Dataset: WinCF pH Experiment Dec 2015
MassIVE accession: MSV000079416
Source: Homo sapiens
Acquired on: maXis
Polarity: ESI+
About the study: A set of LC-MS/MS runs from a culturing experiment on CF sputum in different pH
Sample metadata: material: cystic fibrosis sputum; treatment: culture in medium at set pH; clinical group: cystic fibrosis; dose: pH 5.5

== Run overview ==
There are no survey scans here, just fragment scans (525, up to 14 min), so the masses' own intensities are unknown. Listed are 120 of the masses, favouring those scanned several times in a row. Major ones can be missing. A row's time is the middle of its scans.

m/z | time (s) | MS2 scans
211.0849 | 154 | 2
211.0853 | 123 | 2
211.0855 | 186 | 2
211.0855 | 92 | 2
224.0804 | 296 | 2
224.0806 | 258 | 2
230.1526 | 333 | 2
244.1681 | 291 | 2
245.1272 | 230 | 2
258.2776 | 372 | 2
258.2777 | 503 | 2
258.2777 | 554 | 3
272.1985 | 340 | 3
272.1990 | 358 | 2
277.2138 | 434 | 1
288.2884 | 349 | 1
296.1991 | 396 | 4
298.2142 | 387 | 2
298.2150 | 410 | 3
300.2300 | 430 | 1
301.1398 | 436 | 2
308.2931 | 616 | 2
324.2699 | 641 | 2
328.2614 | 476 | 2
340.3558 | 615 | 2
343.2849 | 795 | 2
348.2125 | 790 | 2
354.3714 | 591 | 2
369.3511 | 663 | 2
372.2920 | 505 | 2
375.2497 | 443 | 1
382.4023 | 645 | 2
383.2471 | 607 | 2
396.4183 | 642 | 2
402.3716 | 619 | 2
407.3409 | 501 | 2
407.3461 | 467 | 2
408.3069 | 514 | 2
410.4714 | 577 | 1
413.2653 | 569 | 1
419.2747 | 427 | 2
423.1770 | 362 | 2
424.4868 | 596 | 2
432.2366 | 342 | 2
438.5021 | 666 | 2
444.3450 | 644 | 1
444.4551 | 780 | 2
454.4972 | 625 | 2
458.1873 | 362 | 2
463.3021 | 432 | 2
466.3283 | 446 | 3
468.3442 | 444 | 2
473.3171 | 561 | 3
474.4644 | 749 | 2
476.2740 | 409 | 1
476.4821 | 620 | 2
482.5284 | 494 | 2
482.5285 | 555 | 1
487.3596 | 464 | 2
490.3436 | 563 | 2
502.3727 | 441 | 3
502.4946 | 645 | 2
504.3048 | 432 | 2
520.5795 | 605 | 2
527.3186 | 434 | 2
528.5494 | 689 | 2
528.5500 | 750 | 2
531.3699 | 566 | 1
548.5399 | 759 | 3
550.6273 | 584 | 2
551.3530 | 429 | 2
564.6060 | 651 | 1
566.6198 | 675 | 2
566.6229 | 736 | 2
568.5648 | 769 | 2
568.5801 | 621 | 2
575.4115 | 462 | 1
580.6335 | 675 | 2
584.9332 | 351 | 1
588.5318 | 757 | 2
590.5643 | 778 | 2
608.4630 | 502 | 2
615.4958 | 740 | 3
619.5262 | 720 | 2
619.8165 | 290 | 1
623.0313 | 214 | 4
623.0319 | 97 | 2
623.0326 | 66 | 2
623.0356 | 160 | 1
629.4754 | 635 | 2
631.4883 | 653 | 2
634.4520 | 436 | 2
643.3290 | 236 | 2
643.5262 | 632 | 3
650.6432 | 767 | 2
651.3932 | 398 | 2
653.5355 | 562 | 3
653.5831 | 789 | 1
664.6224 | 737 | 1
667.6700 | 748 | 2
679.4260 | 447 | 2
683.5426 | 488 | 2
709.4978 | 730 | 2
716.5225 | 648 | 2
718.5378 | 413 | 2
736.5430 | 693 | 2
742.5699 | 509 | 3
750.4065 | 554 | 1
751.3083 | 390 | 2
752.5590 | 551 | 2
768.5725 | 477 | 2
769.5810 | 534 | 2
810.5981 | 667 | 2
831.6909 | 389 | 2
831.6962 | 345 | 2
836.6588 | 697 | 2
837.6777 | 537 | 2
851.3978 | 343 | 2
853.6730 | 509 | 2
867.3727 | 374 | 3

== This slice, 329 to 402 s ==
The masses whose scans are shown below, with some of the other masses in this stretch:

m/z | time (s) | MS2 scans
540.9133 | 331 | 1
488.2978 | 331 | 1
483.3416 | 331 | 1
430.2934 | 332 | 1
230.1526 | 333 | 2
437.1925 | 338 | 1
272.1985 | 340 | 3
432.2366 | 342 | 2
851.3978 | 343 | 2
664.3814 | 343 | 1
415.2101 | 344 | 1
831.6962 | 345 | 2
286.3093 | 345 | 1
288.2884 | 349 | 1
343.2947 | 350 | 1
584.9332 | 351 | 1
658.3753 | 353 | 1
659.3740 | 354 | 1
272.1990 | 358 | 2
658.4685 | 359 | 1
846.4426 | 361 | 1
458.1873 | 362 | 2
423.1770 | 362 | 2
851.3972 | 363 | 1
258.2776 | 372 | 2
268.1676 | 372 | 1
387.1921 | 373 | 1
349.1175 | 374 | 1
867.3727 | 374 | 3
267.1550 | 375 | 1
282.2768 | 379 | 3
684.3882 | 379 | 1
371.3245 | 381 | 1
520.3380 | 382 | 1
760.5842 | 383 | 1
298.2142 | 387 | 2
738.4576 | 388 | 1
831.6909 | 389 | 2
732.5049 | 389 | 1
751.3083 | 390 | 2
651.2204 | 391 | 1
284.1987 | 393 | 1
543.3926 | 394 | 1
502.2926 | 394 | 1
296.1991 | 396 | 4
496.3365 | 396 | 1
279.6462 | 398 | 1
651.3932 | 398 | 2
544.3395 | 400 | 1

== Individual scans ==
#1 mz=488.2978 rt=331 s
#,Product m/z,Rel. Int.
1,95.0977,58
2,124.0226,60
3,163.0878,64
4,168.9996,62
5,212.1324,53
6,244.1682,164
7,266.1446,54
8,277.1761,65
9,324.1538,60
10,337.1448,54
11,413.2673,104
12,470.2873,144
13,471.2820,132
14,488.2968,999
Tentative composition C26H43NNaO6+. This scan alone may not settle the call.
Peaks:
m/z 488.2968 C26H43NNaO6+ (precursor)
m/z 470.2873 C26H41NNaO5+ (loss of H2O)
m/z 277.1761 C15H26NaO3+
m/z 244.1682 C16H22NO+
m/z 124.0226 C2H6NO5+

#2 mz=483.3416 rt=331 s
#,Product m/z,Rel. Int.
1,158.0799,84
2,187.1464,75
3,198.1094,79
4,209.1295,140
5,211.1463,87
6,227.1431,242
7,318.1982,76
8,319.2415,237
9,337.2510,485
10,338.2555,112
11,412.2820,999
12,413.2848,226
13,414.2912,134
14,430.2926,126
Tentatively glycocholic acid, CC(CCC(=O)NCC(=O)O)C1CCC2C3C(O)CC4CC(O)CCC4(C)C3CC(O)C12C (C26H43NO6, [M+NH4]+). Class: Steroids and steroid derivatives.
Possible structures for C26H43NO6 [M+NH4]+ (probability):
glycocholic acid, CC(CCC(=O)NCC(=O)O)C1CCC2C3C(O)CC4CC(O)CCC4(C)C3CC(O)C12C: 0.68
other: 0.32
Peaks:
m/z 430.2926 C26H40NO4+ (loss of 2 H2O + NH3)
m/z 412.2820 C26H38NO3+
m/z 337.2510 C24H33O+
m/z 319.2415 C24H31+
m/z 227.1431 C16H19O+
m/z 211.1463 C16H19+
m/z 187.1464 C14H19+
m/z 158.0799 C7H12NO3+

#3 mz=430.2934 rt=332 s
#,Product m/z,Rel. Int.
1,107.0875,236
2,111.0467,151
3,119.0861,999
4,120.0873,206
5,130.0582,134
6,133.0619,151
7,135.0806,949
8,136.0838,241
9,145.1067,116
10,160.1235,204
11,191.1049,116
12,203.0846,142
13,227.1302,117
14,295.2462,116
Tentative composition C26H40NO4+.
Peaks:
m/z 227.1302 C15H17NO+•
m/z 203.0846 C16H11+
m/z 191.1049 C12H15O2+
m/z 160.1235 C12H16+•
m/z 135.0806 C9H11O+
m/z 119.0861 C9H11+

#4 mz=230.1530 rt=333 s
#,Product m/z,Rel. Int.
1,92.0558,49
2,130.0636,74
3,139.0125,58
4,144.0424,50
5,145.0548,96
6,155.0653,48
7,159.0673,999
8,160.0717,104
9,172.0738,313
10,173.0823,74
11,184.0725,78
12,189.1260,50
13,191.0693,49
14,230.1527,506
Ion C15H20NO+, likely [M+H]+ of C15H19NO; structure open. Class: Quinolines and derivatives.
Possible structures for C15H19NO [M+H]+ (probability):
2-hexyl-1H-quinolin-4-one, CCCCCCc1cc(=O)c2ccccc2[nH]1 (in silico): 0.11
CC(C)CCCc1cc(=O)c2ccccc2[nH]1 (in silico): 0.04
other: 0.85
Peaks:
m/z 230.1527 C15H20NO+ (precursor)
m/z 189.1260 C13H17O+ (loss of C2H3N)
m/z 172.0738 C11H10NO+ (loss of C4H10)
m/z 159.0673 C10H9NO+•
m/z 130.0636 C9H8N+

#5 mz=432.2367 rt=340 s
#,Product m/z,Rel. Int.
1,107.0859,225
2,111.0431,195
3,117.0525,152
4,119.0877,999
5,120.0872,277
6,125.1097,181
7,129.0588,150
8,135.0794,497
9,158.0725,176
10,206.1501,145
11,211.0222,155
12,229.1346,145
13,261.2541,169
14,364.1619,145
Tentative composition C24H34NO6+. This scan alone may not settle the call. Much of the strong signal is not assigned to this ion.

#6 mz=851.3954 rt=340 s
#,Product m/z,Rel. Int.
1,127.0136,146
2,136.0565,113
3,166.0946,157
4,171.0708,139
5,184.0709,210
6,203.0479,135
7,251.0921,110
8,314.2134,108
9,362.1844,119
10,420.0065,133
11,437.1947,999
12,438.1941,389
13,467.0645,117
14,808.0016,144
Tentative composition C48H60NaO12+. This scan alone may not settle the call.
Peaks:
m/z 251.0921 C13H15O5+

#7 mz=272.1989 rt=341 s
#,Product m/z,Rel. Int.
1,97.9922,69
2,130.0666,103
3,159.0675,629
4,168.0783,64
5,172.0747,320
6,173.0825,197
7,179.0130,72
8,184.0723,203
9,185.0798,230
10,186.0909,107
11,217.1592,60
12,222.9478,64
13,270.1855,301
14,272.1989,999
Tentative formulas, best first: C18H26NO+ 0.72. The first would be C18H25NO as [M+H]+. Assuming C18H26NO+: fragments: 217.1592 C15H21O+, 186.0909 C12H12NO+, 172.0747 C11H10NO+.

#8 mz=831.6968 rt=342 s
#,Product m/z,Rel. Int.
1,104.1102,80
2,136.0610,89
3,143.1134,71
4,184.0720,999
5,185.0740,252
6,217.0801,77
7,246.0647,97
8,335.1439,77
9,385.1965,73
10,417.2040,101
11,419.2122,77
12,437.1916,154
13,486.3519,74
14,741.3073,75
Tentatively the lipid SM 42:1;O3 (C47H95N2O7P, [M+H]+). This scan alone may not settle the call.
Peaks:
m/z 486.3519 C23H53NO7P+
m/z 184.0720 C5H15NO4P+
m/z 136.0610 C4H10NO4+

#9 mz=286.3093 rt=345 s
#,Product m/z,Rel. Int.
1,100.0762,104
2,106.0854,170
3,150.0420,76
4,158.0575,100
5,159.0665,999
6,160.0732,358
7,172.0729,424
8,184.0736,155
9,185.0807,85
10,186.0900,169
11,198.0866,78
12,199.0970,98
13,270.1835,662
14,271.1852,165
No annotation.

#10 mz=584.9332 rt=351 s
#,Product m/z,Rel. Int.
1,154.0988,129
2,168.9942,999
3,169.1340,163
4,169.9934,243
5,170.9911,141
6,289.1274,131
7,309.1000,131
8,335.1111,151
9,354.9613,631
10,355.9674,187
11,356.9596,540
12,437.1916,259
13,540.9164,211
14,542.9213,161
Losses from the precursor: C2H2O to 542.9213. Low-mass fragments fit 169.1340 C9H17N2O+.

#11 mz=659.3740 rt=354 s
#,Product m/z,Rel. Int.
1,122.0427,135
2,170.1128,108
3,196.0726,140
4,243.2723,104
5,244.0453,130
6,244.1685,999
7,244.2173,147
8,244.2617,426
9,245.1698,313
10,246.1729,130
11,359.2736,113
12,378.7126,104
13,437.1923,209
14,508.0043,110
Unassigned.

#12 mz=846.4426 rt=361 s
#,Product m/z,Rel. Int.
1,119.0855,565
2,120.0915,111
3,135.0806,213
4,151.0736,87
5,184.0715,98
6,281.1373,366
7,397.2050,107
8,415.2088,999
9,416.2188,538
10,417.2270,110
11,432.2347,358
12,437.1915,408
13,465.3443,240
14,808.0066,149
Tentative composition C48H64NO12+. This ion alone may not settle the call.
Peaks:
m/z 465.3443 C27H47NO5+•
m/z 432.2347 C24H34NO6+
m/z 417.2270 C24H33O6+
m/z 416.2188 C27H30NO3+
m/z 415.2088 C24H31O6+
m/z 397.2050 C17H33O10+
m/z 281.1373 C15H21O5+
m/z 151.0736 C9H11O2+
m/z 135.0806 C9H11O+
m/z 119.0855 C9H11+

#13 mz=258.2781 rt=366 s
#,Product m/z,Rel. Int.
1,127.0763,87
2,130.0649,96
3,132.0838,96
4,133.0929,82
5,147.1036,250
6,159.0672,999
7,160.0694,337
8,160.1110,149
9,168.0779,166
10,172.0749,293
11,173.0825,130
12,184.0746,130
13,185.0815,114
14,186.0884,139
Tentative composition C16H36NO+. Much of the strong signal is not assigned to this ion.

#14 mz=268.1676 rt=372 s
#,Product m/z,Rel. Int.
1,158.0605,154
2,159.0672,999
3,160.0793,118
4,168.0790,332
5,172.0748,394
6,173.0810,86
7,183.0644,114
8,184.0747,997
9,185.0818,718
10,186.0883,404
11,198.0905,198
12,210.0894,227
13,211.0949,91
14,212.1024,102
Tentative formulas, best first: C18H22NO+ 0.92. The first would be C18H21NO as [M+H]+. Assuming C18H22NO+: fragment formulas: 210.0894 C14H12NO+, 198.0905 C13H12NO+, 184.0747 C12H10NO+, 172.0748 C11H10NO+, 168.0790 C12H10N+, 158.0605 C10H8NO+.

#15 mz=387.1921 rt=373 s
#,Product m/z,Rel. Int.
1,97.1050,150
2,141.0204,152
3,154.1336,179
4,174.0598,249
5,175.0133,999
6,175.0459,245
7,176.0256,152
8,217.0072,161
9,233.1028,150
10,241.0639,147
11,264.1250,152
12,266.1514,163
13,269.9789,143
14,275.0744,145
Unknown.

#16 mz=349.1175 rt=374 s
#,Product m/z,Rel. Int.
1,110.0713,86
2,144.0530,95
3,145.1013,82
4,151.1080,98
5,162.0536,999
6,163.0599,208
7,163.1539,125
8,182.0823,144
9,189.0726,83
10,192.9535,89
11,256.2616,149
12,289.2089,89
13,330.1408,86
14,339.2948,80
Low-mass fragments fit 163.1539 C6H19N4O+, 145.1013 C11H13+.

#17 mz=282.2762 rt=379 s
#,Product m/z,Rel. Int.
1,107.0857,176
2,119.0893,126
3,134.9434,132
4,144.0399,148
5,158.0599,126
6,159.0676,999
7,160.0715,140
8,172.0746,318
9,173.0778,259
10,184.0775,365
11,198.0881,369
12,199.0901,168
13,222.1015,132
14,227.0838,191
No annotation.

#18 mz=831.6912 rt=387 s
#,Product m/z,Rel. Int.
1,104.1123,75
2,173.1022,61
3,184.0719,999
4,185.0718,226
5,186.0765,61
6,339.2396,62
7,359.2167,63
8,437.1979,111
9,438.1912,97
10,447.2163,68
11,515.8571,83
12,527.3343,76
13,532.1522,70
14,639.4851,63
Tentative composition C47H96N2O7P+.
Peaks:
m/z 184.0719 C5H15NO4P+

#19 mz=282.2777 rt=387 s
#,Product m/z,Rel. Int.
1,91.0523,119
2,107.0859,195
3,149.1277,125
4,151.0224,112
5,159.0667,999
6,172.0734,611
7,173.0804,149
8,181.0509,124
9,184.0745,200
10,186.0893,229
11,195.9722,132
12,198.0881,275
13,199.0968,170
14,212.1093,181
Tentative composition C18H36NO+. Much of the strong signal is not assigned to this ion.

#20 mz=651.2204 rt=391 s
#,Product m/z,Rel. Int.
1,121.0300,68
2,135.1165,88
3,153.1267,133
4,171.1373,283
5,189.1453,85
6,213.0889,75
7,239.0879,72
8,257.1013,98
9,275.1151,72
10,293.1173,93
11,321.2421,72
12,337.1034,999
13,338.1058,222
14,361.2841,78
Low-mass fragments fit 135.1165 C10H15+.

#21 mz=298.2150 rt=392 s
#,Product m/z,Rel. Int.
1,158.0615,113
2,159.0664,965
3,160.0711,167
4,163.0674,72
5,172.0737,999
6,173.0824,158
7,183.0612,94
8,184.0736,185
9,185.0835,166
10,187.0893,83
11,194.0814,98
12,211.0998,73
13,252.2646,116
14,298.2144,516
Ion formula C20H28NO+; adduct and structure open. This scan alone may not settle the call.

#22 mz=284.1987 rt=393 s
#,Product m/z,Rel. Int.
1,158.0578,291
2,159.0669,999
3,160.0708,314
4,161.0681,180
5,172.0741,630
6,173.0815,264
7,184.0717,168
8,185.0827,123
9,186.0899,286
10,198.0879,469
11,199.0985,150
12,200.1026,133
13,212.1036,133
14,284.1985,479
Ion C19H26NO+, likely [M+H]+ of C19H25NO; structure open.

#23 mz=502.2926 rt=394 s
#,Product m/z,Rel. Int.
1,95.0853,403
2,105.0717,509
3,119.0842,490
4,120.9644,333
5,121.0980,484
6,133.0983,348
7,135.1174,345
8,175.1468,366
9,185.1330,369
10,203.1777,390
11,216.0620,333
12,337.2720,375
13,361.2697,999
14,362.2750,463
LPE 20:4, C25H44NO7P, [M+H]+; lysophosphatidylethanolamine by its class-specific fragments.
Peaks:
m/z 361.2697 C23H37O3+
m/z 337.2720 C21H37O3+
m/z 216.0620 C5H15NO6P+
m/z 203.1777 C15H23+
m/z 185.1330 C14H17+
m/z 175.1468 C13H19+
m/z 135.1174 C10H15+
m/z 119.0842 C9H11+
m/z 95.0853 C7H11+

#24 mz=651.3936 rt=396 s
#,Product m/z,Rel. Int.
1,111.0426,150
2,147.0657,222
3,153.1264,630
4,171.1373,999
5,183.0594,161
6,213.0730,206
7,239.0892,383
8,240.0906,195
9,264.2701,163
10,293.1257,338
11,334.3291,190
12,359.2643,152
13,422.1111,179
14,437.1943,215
Tentative composition C32H59O13+. This scan alone may not settle the call.

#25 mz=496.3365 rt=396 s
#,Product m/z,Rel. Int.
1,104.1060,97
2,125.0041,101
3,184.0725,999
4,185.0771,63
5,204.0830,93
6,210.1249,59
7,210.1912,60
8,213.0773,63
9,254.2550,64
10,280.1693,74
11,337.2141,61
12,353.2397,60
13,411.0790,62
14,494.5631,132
Lipid: LPC 16:0 (C24H50NO7P, [M+H]+). The spectrum gives chain length, not branching or attachment site.
Peaks:
m/z 337.2141 C16H34O5P+
m/z 210.1249 C8H21NO3P+
m/z 184.0725 C5H15NO4P+
m/z 104.1060 C5H14NO+

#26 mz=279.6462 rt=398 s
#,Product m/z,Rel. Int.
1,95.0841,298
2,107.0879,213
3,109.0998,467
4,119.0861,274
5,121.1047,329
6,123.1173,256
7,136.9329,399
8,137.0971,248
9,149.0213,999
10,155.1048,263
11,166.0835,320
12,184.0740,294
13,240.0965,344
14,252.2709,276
No annotation.

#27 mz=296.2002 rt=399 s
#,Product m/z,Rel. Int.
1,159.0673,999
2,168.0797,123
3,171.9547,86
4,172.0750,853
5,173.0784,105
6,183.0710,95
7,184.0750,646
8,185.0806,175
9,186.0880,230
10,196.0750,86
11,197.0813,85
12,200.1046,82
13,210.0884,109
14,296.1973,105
Tentative formulas, best first: C20H26NO+ 0.75. The first would be C20H25NO as [M+H]+. Assuming C20H26NO+: assigned ions: 196.0750 C13H10NO+, 184.0750 C12H10NO+, 172.0750 C11H10NO+, 168.0797 C12H10N+.

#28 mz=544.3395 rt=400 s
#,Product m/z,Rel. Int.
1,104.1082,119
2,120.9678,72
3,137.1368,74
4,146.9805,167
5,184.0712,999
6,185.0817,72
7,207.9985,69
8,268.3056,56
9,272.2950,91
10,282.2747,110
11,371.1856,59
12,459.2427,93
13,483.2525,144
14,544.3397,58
Tentative composition C28H51NO7P+. Class: Glycerophospholipids.
Peaks:
m/z 544.3397 C28H51NO7P+ (precursor)
m/z 272.2950 C17H38NO+
m/z 207.9985 C5H7NO6P+
m/z 120.9678 C2H2O4P+

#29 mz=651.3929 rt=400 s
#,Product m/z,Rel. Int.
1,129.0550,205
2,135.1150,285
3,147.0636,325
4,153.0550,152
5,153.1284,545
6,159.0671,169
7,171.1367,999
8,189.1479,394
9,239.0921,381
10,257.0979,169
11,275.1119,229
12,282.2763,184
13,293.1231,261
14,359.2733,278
Tentative composition C32H59O13+.

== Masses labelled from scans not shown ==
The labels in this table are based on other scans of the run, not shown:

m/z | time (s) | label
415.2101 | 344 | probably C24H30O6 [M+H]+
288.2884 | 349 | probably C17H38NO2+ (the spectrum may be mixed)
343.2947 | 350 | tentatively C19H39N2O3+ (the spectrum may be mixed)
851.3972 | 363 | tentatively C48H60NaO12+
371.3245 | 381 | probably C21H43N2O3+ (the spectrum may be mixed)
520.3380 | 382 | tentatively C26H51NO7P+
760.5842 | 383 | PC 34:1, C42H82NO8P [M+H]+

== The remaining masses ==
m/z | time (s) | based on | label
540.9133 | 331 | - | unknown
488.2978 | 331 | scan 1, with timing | probably [M+Na]+ of the molecule that gives 483.3416 (tentatively glycocholic acid)
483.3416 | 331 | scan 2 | tentatively glycocholic acid, C26H43NO6 [M+NH4]+
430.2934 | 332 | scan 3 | tentatively C26H40NO4+
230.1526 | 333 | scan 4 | probably C15H19NO [M+H]+
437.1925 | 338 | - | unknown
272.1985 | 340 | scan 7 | unknown
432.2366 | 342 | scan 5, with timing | probably [M+NH4]+ of the molecule that gives 415.2101 (C24H30O6)
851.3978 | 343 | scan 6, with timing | probably [2M+Na]+ of the molecule that gives 415.2101 (C24H30O6)
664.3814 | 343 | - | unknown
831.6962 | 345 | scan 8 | tentatively SM 42:1;O3, C47H95N2O7P [M+H]+
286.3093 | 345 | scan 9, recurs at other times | unknown (perhaps background, or a peak's tail)
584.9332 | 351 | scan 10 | unknown
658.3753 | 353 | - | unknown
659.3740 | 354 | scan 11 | unknown
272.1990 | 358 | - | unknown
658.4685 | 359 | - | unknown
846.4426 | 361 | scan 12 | tentatively C48H64NO12+
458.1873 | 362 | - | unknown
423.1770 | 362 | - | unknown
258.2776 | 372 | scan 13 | tentatively C16H36NO+ (the spectrum may be mixed)
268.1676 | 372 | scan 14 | unknown
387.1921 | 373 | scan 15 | unknown
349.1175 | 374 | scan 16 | unknown
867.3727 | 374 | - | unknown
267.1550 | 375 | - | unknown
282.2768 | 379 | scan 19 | tentatively C18H36NO+ (the spectrum may be mixed)
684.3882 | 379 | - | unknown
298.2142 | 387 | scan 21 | probably C20H28NO+
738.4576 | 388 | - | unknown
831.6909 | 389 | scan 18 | tentatively C47H96N2O7P+
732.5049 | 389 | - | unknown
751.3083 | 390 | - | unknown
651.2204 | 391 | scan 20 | unknown
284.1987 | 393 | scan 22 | probably C19H25NO [M+H]+
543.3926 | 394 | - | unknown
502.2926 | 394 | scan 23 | LPE 20:4, C25H44NO7P [M+H]+
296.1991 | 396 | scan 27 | unknown
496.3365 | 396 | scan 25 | LPC 16:0, C24H50NO7P [M+H]+
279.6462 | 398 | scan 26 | unknown
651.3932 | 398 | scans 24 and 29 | tentatively C32H59O13+
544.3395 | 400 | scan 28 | tentatively C28H51NO7P+

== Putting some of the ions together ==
- At 331 s, 2 masses probably come from one molecule, tentatively glycocholic acid (C26H43NO6): 483.3416 [M+NH4]+ and 488.2978 [M+Na]+.
- At 344 s, 3 masses probably come from one molecule, C24H30O6: 415.2101 [M+H]+, 432.2366 [M+NH4]+ and 851.3978 [2M+Na]+.